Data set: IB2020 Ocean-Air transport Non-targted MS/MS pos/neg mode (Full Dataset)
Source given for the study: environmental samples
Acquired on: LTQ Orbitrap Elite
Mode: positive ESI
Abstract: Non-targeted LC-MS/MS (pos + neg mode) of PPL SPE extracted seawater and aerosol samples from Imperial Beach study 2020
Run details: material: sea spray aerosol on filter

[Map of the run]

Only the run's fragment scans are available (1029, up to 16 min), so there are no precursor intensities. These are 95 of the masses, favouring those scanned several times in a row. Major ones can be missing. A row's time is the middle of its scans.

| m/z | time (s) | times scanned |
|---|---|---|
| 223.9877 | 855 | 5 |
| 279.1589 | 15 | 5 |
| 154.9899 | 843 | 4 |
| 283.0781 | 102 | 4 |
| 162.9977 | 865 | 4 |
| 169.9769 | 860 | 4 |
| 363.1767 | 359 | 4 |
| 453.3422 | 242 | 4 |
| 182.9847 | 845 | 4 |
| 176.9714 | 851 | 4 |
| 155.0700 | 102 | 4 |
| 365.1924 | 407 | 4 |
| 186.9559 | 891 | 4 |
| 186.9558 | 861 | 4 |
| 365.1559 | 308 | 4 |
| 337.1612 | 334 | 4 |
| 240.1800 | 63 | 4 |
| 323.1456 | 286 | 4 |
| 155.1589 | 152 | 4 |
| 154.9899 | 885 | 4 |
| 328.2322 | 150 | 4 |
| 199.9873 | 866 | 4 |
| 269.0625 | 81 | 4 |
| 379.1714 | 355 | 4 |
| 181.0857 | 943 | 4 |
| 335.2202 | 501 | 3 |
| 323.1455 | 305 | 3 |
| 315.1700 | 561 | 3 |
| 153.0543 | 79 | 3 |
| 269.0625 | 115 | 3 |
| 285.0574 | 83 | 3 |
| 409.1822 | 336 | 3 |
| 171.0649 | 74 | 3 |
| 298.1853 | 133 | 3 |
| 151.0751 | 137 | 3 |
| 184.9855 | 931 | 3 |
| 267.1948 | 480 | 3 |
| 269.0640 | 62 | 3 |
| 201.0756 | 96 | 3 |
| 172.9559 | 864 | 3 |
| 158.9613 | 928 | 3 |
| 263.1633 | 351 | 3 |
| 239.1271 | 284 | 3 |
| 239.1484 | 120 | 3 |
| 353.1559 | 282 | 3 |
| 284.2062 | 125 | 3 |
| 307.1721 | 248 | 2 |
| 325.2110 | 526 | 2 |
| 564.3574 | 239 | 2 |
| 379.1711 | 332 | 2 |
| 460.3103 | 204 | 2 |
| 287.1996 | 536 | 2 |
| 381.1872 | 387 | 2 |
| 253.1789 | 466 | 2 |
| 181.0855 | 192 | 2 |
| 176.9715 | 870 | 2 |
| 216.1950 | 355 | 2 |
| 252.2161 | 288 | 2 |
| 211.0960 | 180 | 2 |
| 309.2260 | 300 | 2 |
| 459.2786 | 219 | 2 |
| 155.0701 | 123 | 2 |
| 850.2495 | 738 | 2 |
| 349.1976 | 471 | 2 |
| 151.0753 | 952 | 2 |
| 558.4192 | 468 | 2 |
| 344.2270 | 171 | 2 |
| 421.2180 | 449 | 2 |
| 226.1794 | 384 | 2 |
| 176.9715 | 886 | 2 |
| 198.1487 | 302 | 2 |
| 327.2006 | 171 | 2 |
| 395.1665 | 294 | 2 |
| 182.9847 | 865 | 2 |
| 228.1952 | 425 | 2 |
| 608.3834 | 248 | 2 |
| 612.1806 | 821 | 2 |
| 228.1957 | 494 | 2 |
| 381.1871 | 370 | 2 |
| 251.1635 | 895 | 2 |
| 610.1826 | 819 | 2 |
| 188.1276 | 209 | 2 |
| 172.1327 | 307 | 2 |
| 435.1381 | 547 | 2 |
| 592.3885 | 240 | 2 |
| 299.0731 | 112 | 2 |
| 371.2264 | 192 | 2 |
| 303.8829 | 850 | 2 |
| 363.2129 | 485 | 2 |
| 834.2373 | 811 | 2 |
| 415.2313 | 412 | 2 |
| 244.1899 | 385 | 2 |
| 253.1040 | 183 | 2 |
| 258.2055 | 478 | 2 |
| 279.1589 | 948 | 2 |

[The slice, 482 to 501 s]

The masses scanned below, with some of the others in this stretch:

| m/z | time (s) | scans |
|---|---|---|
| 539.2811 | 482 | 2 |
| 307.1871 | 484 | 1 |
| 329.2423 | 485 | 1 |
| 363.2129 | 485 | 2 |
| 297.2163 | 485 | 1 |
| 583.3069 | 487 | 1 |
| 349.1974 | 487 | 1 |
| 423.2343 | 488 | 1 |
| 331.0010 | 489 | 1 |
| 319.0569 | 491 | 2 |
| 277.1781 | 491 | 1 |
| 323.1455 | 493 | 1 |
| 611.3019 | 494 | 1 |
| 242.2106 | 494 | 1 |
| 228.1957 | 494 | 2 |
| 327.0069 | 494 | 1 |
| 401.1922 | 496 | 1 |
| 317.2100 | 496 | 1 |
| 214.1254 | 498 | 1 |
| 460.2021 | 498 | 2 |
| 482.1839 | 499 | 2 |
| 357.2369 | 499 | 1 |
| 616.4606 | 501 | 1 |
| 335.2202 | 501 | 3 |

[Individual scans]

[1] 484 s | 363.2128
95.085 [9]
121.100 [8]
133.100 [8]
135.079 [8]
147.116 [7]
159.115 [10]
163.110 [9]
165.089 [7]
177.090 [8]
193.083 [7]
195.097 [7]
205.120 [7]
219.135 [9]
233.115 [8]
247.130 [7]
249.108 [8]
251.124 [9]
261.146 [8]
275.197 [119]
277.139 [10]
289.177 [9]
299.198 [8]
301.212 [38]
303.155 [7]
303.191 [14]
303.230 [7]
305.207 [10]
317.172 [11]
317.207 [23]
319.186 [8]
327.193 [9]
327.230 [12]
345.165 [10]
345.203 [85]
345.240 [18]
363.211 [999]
Tentative composition C19H32NaO5+.
Assigned peaks:
  95.085 C7H11+
  147.116 C11H15+
  159.115 C12H15+
  165.089 C8H14NaO2+
  177.090 C11H13O2+
  193.083 C9H14NaO3+
  219.135 C12H20NaO2+
  247.130 C13H20NaO3+
  249.108 C12H18NaO4+
  251.124 C12H20NaO4+
  261.146 C14H22NaO3+
  275.197 C16H28NaO2+
  299.198 C18H28NaO2+
  301.212 C18H30NaO2+
  303.155 C16H24NaO4+
  303.191 C17H28NaO3+
  305.207 C17H30NaO3+
  317.172 C17H26NaO4+
  317.207 C18H30NaO3+
  345.203 C19H30NaO4+
  363.211 precursor

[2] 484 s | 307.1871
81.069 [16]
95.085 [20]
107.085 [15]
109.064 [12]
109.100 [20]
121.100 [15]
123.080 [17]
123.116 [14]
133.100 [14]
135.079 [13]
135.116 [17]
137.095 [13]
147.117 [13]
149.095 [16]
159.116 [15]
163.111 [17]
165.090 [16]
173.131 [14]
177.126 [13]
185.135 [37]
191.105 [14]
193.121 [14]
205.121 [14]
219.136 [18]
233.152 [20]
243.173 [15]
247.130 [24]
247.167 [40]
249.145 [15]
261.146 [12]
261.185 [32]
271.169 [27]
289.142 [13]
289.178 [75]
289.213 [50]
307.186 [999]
C16H28NaO4+; most likely C16H28O4 as [M+Na]+. No structure assigned. This scan alone may not settle the call.
Assigned peaks:
  81.069 C6H9+
  95.085 C7H11+
  107.085 C8H11+
  109.064 C7H9O+
  109.100 C8H13+
  121.100 C9H13+
  123.080 C8H11O+
  123.116 C9H15+
  133.100 C10H13+
  135.116 C10H15+
  137.095 C9H13O+
  147.117 C11H15+
  149.095 C10H13O+
  159.116 C12H15+
  163.111 C11H15O+
  165.090 C10H13O2+
  173.131 C13H17+
  177.126 C12H17O+
  193.121 C12H17O2+
  205.121 C13H17O2+
  219.136 C14H19O2+
  247.130 C13H20NaO3+
  247.167 C14H24NaO2+
  249.145 C13H22NaO3+
  261.146 C14H22NaO3+
  307.186 precursor

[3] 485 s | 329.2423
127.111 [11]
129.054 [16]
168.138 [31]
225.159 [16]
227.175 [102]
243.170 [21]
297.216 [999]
The ion is C17H33N2O4+.
Assigned peaks:
  227.175 C12H23N2O2+
  297.216 C16H29N2O3+

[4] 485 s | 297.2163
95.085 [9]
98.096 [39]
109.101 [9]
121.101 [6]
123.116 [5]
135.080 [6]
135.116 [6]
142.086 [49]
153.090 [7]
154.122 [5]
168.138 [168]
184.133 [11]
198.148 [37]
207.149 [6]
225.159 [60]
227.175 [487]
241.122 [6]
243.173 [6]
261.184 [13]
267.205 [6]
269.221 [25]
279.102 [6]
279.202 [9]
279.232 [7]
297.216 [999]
The ion is C16H29N2O3+.
Assigned peaks:
  98.096 C6H12N+
  142.086 C7H12NO2+
  168.138 C10H18NO+
  198.148 C11H20NO2+
  225.159 C12H21N2O2+
  227.175 C12H23N2O2+
  269.221 C15H29N2O2+
  297.216 precursor

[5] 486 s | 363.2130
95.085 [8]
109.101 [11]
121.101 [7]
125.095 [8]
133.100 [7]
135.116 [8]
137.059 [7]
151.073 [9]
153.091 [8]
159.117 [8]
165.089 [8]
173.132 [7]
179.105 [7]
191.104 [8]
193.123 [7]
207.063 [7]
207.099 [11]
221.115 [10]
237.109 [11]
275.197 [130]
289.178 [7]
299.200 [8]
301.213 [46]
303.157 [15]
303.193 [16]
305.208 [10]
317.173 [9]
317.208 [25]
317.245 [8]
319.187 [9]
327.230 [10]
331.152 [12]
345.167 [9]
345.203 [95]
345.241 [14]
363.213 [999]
C19H32NaO5+; most likely C19H32O5 as [M+Na]+. No structure assigned.
Assigned peaks:
  95.085 C7H11+
  109.101 C8H13+
  121.101 C9H13+
  125.095 C8H13O+
  133.100 C10H13+
  135.116 C10H15+
  137.059 C8H9O2+
  153.091 C9H13O2+
  159.117 C12H15+
  165.089 C8H14NaO2+
  173.132 C13H17+
  179.105 C11H15O2+
  191.104 C10H16NaO2+
  207.063 C9H12NaO4+
  207.099 C10H16NaO3+
  237.109 C11H18NaO4+
  275.197 C16H28NaO2+
  289.178 C18H25O3+
  301.213 C18H30NaO2+
  305.208 C17H30NaO3+
  317.208 C18H30NaO3+
  319.187 C17H28NaO4+
  345.203 C19H30NaO4+
  363.213 precursor

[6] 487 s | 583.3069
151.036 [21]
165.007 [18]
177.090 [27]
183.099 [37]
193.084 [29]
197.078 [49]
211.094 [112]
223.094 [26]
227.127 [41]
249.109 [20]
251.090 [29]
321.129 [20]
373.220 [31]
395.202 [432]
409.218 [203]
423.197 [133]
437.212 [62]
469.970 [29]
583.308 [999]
Tentative composition C28H48NaO11+.
Assigned peaks:
  151.036 C6H8NaO3+
  177.090 C11H13O2+
  183.099 C8H16NaO3+
  193.084 C9H14NaO3+
  197.078 C8H14NaO4+
  211.094 C9H16NaO4+
  223.094 C10H16NaO4+
  227.127 C12H19O4+
  249.109 C12H18NaO4+
  251.090 C13H15O5+
  321.129 C15H22NaO6+
  373.220 C19H33O7+
  395.202 C19H32NaO7+
  409.218 C20H34NaO7+
  423.197 C20H32NaO8+
  437.212 C21H34NaO8+
  583.308 precursor

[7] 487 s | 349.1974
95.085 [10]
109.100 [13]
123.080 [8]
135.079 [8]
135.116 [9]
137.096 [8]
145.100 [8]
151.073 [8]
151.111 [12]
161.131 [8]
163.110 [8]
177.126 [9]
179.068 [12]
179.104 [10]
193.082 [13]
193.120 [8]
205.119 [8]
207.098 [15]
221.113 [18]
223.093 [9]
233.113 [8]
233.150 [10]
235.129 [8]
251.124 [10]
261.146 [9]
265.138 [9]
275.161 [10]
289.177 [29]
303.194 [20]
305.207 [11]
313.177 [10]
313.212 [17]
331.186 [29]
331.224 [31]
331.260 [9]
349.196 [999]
Tentative composition C18H30NaO5+.
Assigned peaks:
  95.085 C7H11+
  109.100 C8H13+
  123.080 C8H11O+
  135.079 C9H11O+
  135.116 C10H15+
  137.096 C9H13O+
  145.100 C11H13+
  151.073 C7H12NaO2+
  151.111 C10H15O+
  161.131 C12H17+
  177.126 C12H17O+
  179.068 C8H12NaO3+
  179.104 C9H16NaO2+
  193.082 C9H14NaO3+
  193.120 C10H18NaO2+
  205.119 C11H18NaO2+
  207.098 C10H16NaO3+
  221.113 C11H18NaO3+
  223.093 C10H16NaO4+
  233.150 C13H22NaO2+
  235.129 C12H20NaO3+
  251.124 C12H20NaO4+
  261.146 C14H22NaO3+
  275.161 C15H24NaO3+
  289.177 C16H26NaO3+
  305.207 C17H30NaO3+
  331.186 C18H28NaO4+
  349.196 precursor

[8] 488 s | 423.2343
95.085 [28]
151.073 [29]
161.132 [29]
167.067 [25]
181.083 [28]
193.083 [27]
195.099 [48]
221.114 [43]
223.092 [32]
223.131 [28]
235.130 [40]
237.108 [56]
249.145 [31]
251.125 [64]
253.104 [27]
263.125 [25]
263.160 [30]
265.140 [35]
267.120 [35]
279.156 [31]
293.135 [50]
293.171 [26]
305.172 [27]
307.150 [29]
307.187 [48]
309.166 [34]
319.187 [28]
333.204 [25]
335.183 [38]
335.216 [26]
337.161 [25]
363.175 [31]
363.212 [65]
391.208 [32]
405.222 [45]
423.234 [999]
Tentative composition C21H36NaO7+.
Assigned peaks:
  95.085 C7H11+
  151.073 C7H12NaO2+
  161.132 C12H17+
  167.067 C7H12NaO3+
  181.083 C8H14NaO3+
  193.083 C9H14NaO3+
  195.099 C9H16NaO3+
  221.114 C11H18NaO3+
  235.130 C12H20NaO3+
  237.108 C11H18NaO4+
  249.145 C13H22NaO3+
  251.125 C12H20NaO4+
  253.104 C11H18NaO5+
  263.125 C13H20NaO4+
  263.160 C14H24NaO3+
  265.140 C13H22NaO4+
  267.120 C12H20NaO5+
  279.156 C14H24NaO4+
  293.135 C14H22NaO5+
  293.171 C15H26NaO4+
  305.172 C16H26NaO4+
  307.150 C15H24NaO5+
  307.187 C16H28NaO4+
  309.166 C15H26NaO5+
  319.187 C17H28NaO4+
  333.204 C20H29O4+
  335.183 C19H27O5+
  337.161 C16H26NaO6+
  363.175 C18H28NaO6+
  363.212 C19H32NaO5+
  391.208 C20H32NaO6+
  423.234 precursor
Chance of each structure for C21H36O7 [M+Na]+:
  COC(=O)CCCCCCC1C(OC(C)=O)CC(OC2CCCCO2)C1CO: 0.14
  CCC1OC(=O)C(C)C(=O)C(C)C(OC)C(C)CC(C)C(=O)CC(O)C1(C)O: 0.10
  something else: 0.76

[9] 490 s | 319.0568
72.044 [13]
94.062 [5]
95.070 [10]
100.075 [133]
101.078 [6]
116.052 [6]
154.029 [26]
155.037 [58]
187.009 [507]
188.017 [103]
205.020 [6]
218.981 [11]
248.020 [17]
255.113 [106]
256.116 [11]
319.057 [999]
C10H20N2NaO2S3+; most likely C10H20N2O2S3 as [M+Na]+. No structure assigned.
Assigned peaks:
  100.075 C5H10NO+
  154.029 C5H9NNaOS+
  188.017 C5H11NNaOS2+
  255.113 C10H20N2NaO2S+
  319.057 precursor
Chance of each structure for C10H20N2O2S3 [M+Na]+:
  CCN(CC)C(=O)SSSC(=O)N(CC)CC (in silico): 0.20
  something else: 0.80

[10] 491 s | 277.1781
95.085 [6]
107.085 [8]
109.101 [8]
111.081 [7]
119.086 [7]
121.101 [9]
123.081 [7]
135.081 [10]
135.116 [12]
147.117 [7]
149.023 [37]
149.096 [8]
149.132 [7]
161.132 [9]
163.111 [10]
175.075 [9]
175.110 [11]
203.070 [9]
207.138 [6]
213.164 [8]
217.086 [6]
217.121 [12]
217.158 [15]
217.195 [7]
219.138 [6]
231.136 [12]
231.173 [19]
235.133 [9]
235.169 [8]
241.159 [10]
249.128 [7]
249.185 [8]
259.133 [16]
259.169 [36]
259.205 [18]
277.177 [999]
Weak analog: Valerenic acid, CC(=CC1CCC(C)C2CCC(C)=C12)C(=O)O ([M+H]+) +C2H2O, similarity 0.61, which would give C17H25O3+. Ranked ion formulas (unconfirmed): C17H25O3+ 0.85. If C17H25O3+: fragments: 259.169 C17H23O2+, 249.185 C16H25O2+, 241.159 C17H21O+, 235.169 C15H23O2+, 235.133 C14H19O3+, 231.173 C16H23O+, 231.136 C15H19O2+, 219.138 C14H19O2+, 217.158 C15H21O+, 217.121 C14H17O2+, 207.138 C13H19O2+, 175.110 C12H15O+, 175.075 C11H11O2+, 163.111 C11H15O+, 161.132 C12H17+, 149.132 C11H17+, 149.096 C10H13O+, 149.023 C8H5O3+, 147.117 C11H15+, 135.116 C10H15+, 135.081 C9H11O+, 123.081 C8H11O+, 121.101 C9H13+, 119.086 C9H11+, 111.081 C7H11O+, 109.101 C8H13+, 107.085 C8H11+, 95.085 C7H11+. Neutral losses: H2O to 259.169, CH2O2 to 231.173, C2H6O to 231.136.

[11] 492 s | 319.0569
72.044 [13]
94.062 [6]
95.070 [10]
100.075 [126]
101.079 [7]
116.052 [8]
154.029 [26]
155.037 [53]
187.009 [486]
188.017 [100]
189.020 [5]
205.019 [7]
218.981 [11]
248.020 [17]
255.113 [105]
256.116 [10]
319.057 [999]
C10H20N2NaO2S3+; most likely C10H20N2O2S3 as [M+Na]+. No structure assigned.
Assigned peaks:
  100.075 C5H10NO+
  154.029 C5H9NNaOS+
  188.017 C5H11NNaOS2+
  255.113 C10H20N2NaO2S+
  319.057 precursor
Chance of each structure for C10H20N2O2S3 [M+Na]+:
  CCN(CC)C(=O)SSSC(=O)N(CC)CC (in silico): 0.20
  something else: 0.80

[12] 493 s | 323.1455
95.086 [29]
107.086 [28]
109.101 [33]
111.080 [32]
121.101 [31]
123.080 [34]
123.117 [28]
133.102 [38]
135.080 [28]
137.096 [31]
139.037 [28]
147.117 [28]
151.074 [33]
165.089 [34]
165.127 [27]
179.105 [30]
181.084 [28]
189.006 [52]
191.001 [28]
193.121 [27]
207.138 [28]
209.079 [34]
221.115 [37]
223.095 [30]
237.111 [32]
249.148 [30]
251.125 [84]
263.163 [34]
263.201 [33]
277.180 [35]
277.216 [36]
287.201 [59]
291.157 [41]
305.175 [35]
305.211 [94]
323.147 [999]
Tentative composition C15H24NaO6+. This scan alone may not settle the call.
Assigned peaks:
  95.086 C7H11+
  107.086 C8H11+
  109.101 C8H13+
  111.080 C7H11O+
  121.101 C9H13+
  123.080 C8H11O+
  123.117 C9H15+
  133.102 C10H13+
  135.080 C9H11O+
  137.096 C9H13O+
  147.117 C11H15+
  151.074 C9H11O2+
  165.089 C10H13O2+
  165.127 C11H17O+
  179.105 C11H15O2+
  181.084 C10H13O3+
  193.121 C12H17O2+
  209.079 C11H13O4+
  223.095 C12H15O4+
  237.111 C13H17O4+
  249.148 C15H21O3+
  251.125 C12H20NaO4+
  323.147 precursor

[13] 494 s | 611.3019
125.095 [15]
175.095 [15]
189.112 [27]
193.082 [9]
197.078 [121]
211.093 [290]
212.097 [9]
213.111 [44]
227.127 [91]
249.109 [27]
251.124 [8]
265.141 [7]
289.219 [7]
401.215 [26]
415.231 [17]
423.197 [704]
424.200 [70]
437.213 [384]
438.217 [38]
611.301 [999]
Tentative composition C29H48NaO12+.
Assigned peaks:
  197.078 C8H14NaO4+
  211.093 C9H16NaO4+
  213.111 C11H17O4+
  227.127 C12H19O4+
  423.197 C20H32NaO8+
  437.213 C21H34NaO8+
  611.301 precursor

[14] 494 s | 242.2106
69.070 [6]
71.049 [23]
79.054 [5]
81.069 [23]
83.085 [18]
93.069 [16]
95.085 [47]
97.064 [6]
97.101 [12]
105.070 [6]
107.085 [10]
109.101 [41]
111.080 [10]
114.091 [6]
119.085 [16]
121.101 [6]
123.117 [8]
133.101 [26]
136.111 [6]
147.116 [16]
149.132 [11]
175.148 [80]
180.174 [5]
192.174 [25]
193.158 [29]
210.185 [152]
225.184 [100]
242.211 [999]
The ion is C14H28NO2+.
Assigned peaks:
  71.049 C4H7O+
  81.069 C6H9+
  83.085 C6H11+
  93.069 C7H9+
  95.085 C7H11+
  97.064 C6H9O+
  97.101 C7H13+
  107.085 C8H11+
  109.101 C8H13+
  111.080 C7H11O+
  114.091 C6H12NO+
  119.085 C9H11+
  123.117 C9H15+
  133.101 C10H13+
  147.116 C11H15+
  149.132 C11H17+
  175.148 C13H19+
  192.174 C13H22N+
  193.158 C13H21O+
  210.185 C13H24NO+
  225.184 C14H25O2+
  242.211 precursor

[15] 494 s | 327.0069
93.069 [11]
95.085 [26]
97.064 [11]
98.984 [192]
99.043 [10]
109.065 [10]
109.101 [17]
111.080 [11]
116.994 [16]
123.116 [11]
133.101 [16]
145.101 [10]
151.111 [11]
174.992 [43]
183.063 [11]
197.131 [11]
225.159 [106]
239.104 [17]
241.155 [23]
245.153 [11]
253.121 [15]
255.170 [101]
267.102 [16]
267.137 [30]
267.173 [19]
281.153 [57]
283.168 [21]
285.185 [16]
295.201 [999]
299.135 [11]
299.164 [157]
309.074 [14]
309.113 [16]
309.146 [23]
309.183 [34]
Tentative composition C9H19Cl3O4P+.

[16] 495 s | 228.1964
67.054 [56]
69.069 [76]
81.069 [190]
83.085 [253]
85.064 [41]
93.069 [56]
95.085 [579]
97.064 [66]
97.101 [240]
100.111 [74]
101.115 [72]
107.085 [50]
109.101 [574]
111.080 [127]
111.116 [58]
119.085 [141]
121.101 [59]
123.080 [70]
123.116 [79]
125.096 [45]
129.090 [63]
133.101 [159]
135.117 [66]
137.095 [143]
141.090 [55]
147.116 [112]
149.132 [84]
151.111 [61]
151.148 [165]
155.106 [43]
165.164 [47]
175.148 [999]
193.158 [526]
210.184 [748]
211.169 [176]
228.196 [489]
Neutral losses: NH3 to 211.169. By mass alone: 151.148 C11H19+, 141.090 C8H13O2+, 129.090 C7H13O2+, 123.116 C9H15+, 111.116 C8H15+, 111.080 C7H11O+, 109.101 C8H13+, 100.111 C6H14N+, 97.101 C7H13+, 97.064 C6H9O+, 95.085 C7H11+, 83.085 C6H11+, 81.069 C6H9+, 69.069 C5H9+, 67.054 C5H7+.

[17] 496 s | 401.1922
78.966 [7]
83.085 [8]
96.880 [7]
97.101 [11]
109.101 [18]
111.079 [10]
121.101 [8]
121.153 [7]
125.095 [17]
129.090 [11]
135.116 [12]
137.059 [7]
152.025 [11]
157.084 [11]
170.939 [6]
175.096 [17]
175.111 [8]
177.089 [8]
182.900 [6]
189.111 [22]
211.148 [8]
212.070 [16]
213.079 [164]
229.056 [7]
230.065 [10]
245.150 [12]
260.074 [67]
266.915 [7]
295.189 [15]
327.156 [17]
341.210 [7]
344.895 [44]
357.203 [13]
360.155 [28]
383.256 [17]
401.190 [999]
By mass alone: 135.116 C10H15+, 129.090 C7H13O2+, 121.101 C9H13+, 109.101 C8H13+, 97.101 C7H13+.

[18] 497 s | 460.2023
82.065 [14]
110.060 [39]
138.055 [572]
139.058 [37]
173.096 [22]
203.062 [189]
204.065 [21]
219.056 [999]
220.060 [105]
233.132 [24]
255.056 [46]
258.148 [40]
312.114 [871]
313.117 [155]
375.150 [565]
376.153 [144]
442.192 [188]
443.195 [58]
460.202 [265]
Neutral losses: H2O to 442.192. By mass alone: 138.055 C7H8NO2+.

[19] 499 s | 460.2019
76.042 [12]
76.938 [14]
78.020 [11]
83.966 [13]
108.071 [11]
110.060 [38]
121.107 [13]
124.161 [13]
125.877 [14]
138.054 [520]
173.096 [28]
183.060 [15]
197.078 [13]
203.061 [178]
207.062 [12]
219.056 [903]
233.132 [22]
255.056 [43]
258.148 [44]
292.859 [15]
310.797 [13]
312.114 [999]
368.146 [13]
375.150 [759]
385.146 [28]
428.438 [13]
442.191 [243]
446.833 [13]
Neutral losses: H2O to 442.191. By mass alone: 138.054 C7H8NO2+.

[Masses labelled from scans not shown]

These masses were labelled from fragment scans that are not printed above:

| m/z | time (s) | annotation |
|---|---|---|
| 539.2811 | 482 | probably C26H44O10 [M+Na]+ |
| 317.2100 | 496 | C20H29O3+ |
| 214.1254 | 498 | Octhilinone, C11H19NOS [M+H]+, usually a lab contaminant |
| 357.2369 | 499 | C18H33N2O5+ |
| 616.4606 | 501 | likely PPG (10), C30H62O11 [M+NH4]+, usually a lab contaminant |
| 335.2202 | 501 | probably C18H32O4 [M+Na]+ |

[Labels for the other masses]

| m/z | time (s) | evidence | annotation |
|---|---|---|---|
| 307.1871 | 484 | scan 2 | probably C16H28O4 [M+Na]+ |
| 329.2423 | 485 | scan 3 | C17H33N2O4+ |
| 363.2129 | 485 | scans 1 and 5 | probably C19H32O5 [M+Na]+ |
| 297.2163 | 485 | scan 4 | C16H29N2O3+ |
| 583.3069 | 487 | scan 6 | tentatively C28H48NaO11+ |
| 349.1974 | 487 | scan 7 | tentatively C18H30NaO5+ |
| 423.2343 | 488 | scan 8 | tentatively C21H36NaO7+ |
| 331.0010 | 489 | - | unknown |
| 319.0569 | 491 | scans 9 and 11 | probably C10H20N2O2S3 [M+Na]+ |
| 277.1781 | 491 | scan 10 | unknown |
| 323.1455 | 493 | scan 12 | tentatively C15H24NaO6+ |
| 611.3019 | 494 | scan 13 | tentatively C29H48NaO12+ |
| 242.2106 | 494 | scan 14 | C14H28NO2+ |
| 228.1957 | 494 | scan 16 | unknown |
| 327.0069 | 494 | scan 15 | tentatively C9H19Cl3O4P+ |
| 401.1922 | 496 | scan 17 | unknown |
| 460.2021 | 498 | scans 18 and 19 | unknown |
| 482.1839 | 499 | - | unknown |